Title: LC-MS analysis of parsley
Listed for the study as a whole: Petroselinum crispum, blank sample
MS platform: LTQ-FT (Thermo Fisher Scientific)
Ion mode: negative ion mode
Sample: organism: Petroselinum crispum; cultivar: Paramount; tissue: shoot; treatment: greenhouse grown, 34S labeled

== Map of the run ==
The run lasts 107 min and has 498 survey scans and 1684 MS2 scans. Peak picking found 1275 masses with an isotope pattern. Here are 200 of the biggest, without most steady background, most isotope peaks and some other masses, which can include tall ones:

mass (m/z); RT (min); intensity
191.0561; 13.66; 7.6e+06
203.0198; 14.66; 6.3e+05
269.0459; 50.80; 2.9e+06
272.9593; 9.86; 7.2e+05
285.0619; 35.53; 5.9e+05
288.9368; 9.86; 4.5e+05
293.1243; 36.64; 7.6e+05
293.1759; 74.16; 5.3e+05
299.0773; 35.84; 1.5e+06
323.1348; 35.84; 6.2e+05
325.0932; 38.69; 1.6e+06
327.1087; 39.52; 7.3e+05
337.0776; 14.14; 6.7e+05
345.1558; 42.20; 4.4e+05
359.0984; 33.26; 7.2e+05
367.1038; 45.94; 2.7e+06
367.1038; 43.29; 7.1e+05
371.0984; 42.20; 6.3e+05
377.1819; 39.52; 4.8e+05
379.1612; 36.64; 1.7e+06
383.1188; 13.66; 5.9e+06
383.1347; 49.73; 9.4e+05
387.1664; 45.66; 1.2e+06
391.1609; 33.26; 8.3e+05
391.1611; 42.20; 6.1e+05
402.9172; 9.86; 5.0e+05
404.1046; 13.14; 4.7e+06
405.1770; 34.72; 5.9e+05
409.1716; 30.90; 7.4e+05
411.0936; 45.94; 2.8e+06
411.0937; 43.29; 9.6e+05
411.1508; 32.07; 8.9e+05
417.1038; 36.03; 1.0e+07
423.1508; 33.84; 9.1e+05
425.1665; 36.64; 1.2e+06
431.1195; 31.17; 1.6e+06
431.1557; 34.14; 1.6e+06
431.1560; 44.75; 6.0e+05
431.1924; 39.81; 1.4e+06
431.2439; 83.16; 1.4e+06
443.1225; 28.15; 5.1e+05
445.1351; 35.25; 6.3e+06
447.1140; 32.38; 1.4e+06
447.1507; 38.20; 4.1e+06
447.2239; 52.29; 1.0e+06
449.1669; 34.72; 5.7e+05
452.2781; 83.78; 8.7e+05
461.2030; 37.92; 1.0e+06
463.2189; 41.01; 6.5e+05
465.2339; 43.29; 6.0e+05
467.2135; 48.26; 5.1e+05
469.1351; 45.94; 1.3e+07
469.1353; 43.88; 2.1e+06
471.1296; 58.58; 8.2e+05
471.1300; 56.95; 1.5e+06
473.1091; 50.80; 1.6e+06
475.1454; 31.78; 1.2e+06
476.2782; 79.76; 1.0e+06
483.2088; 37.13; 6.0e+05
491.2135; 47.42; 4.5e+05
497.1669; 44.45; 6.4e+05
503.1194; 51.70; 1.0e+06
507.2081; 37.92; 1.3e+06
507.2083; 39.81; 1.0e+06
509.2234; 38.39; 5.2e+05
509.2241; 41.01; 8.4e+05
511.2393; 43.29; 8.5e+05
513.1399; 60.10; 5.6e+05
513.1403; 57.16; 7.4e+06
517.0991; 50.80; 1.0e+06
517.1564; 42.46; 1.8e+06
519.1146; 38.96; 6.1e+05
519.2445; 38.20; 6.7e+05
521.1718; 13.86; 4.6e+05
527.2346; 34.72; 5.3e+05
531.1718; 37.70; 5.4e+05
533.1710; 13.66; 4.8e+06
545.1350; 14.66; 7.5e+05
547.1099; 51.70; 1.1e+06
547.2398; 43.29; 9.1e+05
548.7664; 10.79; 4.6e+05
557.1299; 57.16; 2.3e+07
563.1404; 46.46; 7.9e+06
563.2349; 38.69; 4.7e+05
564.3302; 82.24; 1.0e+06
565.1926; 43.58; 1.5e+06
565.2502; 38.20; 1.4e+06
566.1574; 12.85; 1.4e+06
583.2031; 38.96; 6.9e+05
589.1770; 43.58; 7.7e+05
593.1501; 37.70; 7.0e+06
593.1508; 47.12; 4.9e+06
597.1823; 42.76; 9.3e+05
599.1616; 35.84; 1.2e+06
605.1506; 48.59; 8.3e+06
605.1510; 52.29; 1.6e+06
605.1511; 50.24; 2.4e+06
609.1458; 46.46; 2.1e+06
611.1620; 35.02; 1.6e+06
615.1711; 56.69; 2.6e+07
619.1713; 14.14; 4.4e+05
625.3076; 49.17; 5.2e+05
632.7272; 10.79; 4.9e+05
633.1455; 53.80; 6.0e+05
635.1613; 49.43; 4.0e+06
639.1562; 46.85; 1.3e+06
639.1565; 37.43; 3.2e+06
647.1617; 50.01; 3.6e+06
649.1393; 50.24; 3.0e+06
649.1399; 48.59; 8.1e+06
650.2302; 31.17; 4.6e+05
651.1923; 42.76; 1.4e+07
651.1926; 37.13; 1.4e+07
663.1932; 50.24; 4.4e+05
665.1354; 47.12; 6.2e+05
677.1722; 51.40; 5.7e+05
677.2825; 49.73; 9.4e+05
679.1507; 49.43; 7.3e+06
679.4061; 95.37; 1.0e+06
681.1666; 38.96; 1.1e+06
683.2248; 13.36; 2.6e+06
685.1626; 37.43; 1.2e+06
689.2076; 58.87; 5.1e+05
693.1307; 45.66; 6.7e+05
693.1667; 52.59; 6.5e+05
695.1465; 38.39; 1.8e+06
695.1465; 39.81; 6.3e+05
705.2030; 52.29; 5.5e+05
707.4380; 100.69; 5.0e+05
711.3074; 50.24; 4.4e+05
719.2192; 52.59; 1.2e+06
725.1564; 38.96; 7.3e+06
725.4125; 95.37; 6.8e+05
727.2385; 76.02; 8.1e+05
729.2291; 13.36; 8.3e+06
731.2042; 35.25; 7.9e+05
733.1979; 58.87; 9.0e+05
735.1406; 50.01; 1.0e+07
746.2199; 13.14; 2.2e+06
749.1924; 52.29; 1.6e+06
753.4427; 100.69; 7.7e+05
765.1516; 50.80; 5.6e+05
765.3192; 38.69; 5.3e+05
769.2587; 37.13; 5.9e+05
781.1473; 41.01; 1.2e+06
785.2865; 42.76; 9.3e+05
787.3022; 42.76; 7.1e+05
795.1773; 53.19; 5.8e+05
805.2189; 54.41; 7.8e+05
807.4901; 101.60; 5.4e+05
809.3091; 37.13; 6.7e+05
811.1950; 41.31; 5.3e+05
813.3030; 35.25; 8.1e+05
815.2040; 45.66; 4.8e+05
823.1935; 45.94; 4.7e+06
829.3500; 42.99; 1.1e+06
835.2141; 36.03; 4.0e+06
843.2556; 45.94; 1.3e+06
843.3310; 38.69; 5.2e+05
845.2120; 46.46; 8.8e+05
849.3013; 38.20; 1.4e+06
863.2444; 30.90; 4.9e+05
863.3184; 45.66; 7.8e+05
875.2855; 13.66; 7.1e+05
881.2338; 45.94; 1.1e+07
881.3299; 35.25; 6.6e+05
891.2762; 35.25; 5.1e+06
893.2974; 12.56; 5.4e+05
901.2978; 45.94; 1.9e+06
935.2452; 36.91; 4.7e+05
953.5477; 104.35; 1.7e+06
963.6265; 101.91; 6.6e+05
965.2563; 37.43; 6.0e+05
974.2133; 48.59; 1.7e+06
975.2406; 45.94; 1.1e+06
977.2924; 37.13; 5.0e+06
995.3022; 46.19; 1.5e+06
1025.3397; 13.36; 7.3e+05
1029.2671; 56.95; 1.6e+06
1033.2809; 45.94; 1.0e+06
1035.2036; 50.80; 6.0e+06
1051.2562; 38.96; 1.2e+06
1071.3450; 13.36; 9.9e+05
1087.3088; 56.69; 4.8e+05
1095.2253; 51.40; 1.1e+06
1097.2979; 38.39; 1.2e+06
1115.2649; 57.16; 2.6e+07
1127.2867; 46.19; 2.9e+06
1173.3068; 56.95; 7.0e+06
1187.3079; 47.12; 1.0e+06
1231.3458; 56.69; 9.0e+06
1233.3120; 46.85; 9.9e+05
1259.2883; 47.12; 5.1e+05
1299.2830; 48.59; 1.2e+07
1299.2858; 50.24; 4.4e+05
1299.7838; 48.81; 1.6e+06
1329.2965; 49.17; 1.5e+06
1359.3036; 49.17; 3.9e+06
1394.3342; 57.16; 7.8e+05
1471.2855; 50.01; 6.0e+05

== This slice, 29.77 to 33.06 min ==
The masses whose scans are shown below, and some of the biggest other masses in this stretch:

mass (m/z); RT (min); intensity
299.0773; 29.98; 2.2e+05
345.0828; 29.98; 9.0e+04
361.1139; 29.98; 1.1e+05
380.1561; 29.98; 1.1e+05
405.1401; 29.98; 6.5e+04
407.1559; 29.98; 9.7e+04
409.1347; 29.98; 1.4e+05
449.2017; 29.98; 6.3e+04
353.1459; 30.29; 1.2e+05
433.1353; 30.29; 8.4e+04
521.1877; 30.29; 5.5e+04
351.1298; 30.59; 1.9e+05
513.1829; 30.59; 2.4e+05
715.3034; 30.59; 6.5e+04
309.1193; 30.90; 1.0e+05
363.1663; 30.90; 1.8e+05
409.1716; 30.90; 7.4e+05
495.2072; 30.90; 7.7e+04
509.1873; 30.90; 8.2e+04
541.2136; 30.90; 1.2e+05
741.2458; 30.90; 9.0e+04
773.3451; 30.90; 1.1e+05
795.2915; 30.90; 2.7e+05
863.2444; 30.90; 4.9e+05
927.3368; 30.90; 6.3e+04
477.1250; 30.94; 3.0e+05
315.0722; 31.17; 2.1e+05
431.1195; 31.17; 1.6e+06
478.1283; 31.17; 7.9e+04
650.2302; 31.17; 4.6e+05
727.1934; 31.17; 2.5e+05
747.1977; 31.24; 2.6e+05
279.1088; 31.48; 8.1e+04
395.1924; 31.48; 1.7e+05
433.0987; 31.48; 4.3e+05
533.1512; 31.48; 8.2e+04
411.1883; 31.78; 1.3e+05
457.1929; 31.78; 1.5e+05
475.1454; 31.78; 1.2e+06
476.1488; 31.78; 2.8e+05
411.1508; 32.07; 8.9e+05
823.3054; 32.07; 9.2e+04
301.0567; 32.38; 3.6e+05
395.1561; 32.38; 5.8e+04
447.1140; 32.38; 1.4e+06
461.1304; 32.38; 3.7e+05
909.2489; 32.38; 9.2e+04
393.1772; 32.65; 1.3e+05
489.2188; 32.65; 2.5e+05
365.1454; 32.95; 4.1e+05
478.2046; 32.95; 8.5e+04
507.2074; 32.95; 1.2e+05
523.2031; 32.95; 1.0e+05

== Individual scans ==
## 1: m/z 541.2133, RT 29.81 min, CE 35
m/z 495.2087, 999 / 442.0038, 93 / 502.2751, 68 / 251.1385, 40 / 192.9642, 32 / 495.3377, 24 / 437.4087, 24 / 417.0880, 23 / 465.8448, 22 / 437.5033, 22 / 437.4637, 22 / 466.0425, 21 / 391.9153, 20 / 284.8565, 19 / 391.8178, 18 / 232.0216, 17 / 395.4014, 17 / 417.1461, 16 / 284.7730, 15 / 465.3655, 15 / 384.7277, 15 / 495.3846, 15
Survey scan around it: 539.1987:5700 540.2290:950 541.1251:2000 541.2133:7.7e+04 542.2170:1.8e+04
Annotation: Best ion formula, uncertain: C22H37O15-. A better scan would help confirm this.

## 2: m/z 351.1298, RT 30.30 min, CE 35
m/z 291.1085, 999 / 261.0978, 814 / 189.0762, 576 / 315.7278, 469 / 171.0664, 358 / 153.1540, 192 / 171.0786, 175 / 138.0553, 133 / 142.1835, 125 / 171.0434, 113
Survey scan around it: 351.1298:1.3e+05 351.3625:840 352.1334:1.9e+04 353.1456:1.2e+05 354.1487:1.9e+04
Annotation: Ion formula C14H23O10-; adduct and structure open.

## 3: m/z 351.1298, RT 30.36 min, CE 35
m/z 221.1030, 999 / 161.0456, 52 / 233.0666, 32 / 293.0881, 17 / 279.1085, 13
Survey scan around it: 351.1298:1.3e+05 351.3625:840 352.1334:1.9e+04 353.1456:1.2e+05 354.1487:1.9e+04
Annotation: Ion formula C14H23O10-; adduct and structure open.

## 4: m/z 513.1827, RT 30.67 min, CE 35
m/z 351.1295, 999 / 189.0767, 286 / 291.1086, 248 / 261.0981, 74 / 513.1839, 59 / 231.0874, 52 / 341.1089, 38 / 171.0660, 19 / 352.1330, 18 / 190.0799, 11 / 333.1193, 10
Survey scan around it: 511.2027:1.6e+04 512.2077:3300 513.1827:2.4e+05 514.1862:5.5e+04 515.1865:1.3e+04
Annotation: Peaks explained: 351.1295 C14H23O10-, 291.1086 C12H19O8-, 261.0981 C11H17O7-, 231.0874 C10H15O6-, 189.0767 C8H13O5-. Ion formula C20H33O15-; adduct and structure open.

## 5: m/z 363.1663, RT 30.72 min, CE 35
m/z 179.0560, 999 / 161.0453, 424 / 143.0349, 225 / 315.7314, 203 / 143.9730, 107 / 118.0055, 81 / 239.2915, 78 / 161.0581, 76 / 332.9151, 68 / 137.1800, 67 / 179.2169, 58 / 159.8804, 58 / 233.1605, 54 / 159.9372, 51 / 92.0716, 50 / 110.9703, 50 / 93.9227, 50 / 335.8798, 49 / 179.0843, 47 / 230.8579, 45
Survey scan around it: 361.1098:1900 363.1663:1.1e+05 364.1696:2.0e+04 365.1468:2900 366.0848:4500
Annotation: Best ion formula, uncertain: C16H27O9-.

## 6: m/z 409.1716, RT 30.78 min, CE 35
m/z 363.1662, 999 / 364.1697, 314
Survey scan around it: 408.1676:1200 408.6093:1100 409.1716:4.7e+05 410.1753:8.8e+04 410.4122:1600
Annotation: Best ion formula, uncertain: C17H29O11-.

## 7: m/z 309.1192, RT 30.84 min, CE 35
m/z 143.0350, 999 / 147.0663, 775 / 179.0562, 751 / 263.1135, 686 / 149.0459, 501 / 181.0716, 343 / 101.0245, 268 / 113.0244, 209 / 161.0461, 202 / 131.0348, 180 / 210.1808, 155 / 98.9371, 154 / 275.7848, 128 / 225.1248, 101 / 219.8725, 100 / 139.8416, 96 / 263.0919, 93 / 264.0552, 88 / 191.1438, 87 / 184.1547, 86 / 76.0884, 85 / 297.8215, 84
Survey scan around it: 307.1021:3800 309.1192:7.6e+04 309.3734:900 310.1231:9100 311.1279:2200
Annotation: Ion formula C12H21O9-; adduct and structure open.

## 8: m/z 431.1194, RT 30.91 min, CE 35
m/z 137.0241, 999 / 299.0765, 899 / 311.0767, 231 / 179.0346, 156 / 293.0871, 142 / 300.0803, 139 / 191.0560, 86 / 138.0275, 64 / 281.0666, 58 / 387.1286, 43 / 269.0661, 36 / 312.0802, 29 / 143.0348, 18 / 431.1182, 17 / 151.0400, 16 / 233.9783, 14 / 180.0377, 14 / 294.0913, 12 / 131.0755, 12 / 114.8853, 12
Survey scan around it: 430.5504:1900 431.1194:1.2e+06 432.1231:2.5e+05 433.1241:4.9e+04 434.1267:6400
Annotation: C18H23O12-; most likely C18H24O12 as [M-H]-. No structure assigned.

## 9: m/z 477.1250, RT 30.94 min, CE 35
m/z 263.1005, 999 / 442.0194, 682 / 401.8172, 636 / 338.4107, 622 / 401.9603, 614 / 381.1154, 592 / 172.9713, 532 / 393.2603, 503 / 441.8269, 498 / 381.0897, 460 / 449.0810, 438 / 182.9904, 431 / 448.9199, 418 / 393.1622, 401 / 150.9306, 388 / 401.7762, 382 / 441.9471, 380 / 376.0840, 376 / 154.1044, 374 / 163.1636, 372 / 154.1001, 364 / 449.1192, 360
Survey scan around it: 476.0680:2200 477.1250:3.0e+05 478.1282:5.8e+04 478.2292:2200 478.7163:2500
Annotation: Ion formula C19H25O14-; adduct and structure open. This ion alone may not settle the call. Some main peaks are unassigned, so the spectrum may be mixed.

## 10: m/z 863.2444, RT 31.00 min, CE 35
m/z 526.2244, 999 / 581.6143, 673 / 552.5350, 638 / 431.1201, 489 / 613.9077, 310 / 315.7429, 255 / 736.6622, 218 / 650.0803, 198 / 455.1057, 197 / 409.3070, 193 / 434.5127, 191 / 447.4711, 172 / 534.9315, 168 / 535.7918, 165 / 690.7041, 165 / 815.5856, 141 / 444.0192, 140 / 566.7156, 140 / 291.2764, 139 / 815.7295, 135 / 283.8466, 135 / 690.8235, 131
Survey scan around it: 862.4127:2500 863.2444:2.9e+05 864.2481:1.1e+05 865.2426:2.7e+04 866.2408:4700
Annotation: Best ion formula, uncertain: C36H47O24-. Some main peaks are unassigned, so the spectrum may be mixed.

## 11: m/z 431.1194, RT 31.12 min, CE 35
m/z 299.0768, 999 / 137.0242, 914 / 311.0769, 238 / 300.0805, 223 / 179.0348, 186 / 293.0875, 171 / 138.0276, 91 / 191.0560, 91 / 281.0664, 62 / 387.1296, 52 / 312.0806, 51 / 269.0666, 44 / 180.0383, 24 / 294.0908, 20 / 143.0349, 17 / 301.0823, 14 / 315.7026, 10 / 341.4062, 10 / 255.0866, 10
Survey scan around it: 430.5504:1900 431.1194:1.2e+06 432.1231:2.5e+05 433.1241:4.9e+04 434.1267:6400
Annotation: Assigned product ions: 311.0769 C14H15O8-, 299.0768 C13H15O8-, 137.0242 C7H5O3-. C18H23O12-; most likely C18H24O12 as [M-H]-. No structure assigned.

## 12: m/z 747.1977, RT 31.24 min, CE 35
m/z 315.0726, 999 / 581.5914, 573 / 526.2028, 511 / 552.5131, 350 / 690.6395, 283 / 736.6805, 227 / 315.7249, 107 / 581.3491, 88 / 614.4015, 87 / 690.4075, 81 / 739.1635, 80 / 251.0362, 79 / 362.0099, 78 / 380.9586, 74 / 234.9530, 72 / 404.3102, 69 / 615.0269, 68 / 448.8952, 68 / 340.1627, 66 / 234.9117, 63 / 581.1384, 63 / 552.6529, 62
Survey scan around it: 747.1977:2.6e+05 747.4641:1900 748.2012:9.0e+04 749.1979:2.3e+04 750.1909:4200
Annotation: Assigned ions: 581.1384 C22H29O18-, 315.0726 C13H15O9-. Best ion formula, uncertain: C31H39O21-. Some main peaks are unassigned, so the spectrum may be mixed.

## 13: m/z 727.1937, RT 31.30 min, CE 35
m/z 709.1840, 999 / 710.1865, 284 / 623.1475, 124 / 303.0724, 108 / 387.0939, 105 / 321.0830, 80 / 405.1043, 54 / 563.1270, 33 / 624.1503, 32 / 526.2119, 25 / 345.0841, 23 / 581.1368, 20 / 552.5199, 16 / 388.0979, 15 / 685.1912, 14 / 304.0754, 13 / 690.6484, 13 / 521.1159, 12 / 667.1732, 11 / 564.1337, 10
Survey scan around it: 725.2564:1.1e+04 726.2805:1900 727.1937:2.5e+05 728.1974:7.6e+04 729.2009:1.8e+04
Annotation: Candidate ion formulas, none certain: C31H37FN2O15P-, score 0.39. Precursor loses H2O to 709.1840.

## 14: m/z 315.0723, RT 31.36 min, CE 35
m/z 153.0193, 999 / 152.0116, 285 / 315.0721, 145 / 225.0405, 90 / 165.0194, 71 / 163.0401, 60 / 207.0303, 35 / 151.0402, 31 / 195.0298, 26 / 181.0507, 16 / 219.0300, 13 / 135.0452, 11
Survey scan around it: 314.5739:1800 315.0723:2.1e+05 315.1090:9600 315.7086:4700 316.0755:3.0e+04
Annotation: Best ion formula, uncertain: C13H15O9-. This spectrum alone may not be enough to confirm it.

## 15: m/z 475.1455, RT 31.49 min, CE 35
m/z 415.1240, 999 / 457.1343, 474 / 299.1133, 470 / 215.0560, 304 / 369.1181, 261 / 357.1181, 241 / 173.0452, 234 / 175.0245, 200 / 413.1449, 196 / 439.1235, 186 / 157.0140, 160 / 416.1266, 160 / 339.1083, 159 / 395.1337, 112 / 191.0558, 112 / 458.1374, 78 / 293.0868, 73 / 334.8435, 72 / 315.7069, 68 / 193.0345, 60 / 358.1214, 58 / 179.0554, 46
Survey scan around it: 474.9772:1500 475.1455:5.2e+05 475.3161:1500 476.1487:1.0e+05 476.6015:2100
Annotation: Ion formula C20H27O13-; adduct and structure open. Likely class: Organooxygen compounds.

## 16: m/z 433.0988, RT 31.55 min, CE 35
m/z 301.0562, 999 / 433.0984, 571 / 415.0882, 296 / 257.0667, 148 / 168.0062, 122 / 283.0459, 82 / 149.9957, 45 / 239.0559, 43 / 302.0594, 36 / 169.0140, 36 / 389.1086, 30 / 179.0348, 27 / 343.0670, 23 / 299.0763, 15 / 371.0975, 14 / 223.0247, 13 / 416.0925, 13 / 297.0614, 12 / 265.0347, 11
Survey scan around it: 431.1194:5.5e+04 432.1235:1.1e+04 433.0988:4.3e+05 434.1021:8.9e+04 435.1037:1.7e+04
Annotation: C17H21O13-; most likely C17H22O13 as [M-H]-. No structure assigned.

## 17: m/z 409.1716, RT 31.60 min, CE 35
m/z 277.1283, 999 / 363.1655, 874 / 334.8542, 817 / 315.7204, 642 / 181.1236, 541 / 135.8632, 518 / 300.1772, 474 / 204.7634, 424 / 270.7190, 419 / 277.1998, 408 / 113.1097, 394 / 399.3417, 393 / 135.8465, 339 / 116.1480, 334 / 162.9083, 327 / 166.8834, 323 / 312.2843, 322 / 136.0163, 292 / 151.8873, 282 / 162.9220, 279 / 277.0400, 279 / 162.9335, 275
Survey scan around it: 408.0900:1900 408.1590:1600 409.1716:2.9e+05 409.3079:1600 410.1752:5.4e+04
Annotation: Best ion formula, uncertain: C17H29O11-. Some main peaks are unassigned, so the spectrum may be mixed.

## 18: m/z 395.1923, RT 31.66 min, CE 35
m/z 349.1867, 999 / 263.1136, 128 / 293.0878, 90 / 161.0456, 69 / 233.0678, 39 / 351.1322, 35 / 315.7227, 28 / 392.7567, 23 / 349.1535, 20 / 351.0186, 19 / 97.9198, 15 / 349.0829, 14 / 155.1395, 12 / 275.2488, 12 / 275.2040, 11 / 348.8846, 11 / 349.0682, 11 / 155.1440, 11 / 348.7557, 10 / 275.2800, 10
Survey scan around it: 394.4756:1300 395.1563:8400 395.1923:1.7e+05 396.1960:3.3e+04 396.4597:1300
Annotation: Fragment formulas: 349.1867 C16H29O8-, 293.0878 C11H17O9-, 263.1136 C11H19O7-, 161.0456 C6H9O5-. Ion formula C17H31O10-; adduct and structure open.

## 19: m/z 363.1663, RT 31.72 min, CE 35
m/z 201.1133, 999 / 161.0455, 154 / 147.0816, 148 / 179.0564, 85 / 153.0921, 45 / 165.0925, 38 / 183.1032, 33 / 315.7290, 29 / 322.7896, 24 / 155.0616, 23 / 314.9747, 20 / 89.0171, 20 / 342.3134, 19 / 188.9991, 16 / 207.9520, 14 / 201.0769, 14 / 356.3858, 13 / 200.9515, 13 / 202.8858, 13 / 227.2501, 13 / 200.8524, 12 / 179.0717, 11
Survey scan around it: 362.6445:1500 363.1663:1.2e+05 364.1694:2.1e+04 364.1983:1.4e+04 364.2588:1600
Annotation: This mass peaks at the same time as that of scan 6, which has this ion among its fragments, so it may be a piece broken off in the ion source. Going by this scan only: Ion formula C16H27O9-; adduct and structure open.

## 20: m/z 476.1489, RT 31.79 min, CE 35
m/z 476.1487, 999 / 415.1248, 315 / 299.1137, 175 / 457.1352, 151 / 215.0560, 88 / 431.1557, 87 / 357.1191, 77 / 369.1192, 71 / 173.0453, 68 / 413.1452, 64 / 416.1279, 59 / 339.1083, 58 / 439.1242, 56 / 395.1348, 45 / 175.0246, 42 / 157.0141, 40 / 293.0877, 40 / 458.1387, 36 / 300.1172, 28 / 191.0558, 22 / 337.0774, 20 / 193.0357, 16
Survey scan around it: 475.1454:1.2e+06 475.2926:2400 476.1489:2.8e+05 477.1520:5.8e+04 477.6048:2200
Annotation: Ion formula C20H27O13-; adduct and structure open. What was isolated is the M+1 isotope of that ion.

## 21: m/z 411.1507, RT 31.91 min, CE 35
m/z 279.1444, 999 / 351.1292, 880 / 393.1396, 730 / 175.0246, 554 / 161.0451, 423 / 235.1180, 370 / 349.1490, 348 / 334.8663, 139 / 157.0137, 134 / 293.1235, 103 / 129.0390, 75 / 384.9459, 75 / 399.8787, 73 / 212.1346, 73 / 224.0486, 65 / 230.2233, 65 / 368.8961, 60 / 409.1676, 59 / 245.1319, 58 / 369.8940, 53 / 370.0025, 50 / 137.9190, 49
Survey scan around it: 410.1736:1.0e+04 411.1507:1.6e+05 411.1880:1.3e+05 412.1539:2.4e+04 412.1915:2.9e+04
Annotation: Ion formula C16H27O12-; adduct and structure open.

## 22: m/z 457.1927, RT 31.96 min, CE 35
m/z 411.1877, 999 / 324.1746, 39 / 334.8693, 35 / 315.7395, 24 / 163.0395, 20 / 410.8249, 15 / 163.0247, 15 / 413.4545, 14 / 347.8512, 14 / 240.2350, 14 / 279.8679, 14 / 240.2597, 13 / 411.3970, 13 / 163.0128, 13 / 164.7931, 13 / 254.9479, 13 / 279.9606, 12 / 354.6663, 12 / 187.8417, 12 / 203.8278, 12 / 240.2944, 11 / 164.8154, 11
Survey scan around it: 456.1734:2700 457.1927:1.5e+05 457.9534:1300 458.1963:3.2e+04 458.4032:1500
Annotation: Best ion formula, uncertain: C18H33O13-.

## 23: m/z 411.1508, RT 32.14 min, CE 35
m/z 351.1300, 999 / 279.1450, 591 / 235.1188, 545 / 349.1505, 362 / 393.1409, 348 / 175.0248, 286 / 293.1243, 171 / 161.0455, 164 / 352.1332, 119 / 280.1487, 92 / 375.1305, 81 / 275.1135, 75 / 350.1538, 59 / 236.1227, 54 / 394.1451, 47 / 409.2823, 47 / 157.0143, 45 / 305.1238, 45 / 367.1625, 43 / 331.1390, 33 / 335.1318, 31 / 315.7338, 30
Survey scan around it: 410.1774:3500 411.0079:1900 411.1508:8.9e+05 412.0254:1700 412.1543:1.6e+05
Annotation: Ion formula C16H27O12-; adduct and structure open.

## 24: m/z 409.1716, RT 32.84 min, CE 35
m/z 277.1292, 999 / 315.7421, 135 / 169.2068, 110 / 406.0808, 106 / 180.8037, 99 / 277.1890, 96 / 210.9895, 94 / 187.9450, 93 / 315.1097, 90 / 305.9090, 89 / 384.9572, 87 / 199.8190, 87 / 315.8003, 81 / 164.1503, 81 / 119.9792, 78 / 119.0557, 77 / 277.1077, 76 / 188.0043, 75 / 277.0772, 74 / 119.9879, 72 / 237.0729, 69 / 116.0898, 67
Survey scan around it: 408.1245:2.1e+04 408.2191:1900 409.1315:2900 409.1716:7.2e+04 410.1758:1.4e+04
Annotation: Precursor loses C5H8O4 to 277.1292.

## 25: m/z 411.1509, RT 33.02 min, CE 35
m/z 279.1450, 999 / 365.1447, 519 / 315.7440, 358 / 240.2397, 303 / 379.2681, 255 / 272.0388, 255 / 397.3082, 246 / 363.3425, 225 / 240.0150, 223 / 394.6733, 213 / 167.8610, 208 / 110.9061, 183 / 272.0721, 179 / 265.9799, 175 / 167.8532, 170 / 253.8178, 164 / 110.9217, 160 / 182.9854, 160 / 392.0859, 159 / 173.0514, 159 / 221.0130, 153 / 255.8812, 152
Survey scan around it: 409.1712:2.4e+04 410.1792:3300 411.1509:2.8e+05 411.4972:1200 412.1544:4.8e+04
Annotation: Fragment formulas: 365.1447 C15H25O10-, 279.1450 C12H23O7-. Best ion formula, uncertain: C16H27O12-. Some main peaks are unassigned, so the spectrum may be mixed.

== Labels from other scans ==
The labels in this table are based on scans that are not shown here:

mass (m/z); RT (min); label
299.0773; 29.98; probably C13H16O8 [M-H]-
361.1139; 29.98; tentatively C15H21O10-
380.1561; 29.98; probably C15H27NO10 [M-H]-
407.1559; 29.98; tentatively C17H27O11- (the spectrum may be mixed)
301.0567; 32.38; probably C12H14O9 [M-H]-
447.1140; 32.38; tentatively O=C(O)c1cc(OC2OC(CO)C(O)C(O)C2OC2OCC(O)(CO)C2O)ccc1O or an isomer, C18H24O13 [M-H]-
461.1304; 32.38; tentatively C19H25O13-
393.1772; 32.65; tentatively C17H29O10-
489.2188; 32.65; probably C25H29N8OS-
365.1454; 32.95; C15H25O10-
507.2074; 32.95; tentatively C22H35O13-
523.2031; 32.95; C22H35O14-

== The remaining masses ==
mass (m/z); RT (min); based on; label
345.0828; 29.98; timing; probably [M+HCOO]- of the molecule that gives 299.0773 (C13H16O8)
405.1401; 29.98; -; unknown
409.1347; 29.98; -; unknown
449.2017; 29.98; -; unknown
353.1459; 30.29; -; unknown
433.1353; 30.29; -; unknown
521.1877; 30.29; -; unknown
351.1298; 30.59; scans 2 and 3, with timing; C14H23O10-, probably an in-source fragment of the molecule that gives 513.1829 (C20H33O15-)
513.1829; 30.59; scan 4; C20H33O15-
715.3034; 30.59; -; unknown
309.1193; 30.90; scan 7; C12H21O9-
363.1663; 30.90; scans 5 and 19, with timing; C16H27O9-, probably an in-source fragment of the molecule that gives 409.1716 (tentatively C17H29O11-)
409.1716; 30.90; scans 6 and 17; tentatively C17H29O11-
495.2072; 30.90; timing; probably an in-source fragment of the molecule that gives 541.2136 (tentatively C22H37O15-)
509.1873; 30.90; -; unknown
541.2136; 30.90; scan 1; tentatively C22H37O15-
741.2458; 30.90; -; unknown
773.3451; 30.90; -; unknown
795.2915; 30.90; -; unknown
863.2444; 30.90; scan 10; tentatively C36H47O24- (the spectrum may be mixed)
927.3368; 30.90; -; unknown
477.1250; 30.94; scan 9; probably C19H25O14- (the spectrum may be mixed)
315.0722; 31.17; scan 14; tentatively C13H15O9-
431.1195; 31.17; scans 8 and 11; probably C18H24O12 [M-H]-
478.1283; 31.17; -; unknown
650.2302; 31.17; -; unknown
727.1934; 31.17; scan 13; unknown
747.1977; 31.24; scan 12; tentatively C31H39O21- (the spectrum may be mixed)
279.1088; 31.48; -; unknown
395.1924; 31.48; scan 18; C17H31O10-
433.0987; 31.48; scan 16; probably C17H22O13 [M-H]-
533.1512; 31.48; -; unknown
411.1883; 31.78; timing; probably an in-source fragment of the molecule that gives 457.1929 (tentatively C18H33O13-)
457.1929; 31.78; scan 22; tentatively C18H33O13-
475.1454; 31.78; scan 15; C20H27O13-
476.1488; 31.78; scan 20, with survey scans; probably an isotope peak of 475.1454
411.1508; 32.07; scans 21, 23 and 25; C16H27O12-
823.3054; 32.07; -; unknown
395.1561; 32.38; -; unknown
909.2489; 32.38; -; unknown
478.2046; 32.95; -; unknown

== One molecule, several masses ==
- At 29.98 min, 2 masses probably come from one molecule, C13H16O8: 299.0773 [M-H]- and 345.0828 [M+HCOO]-.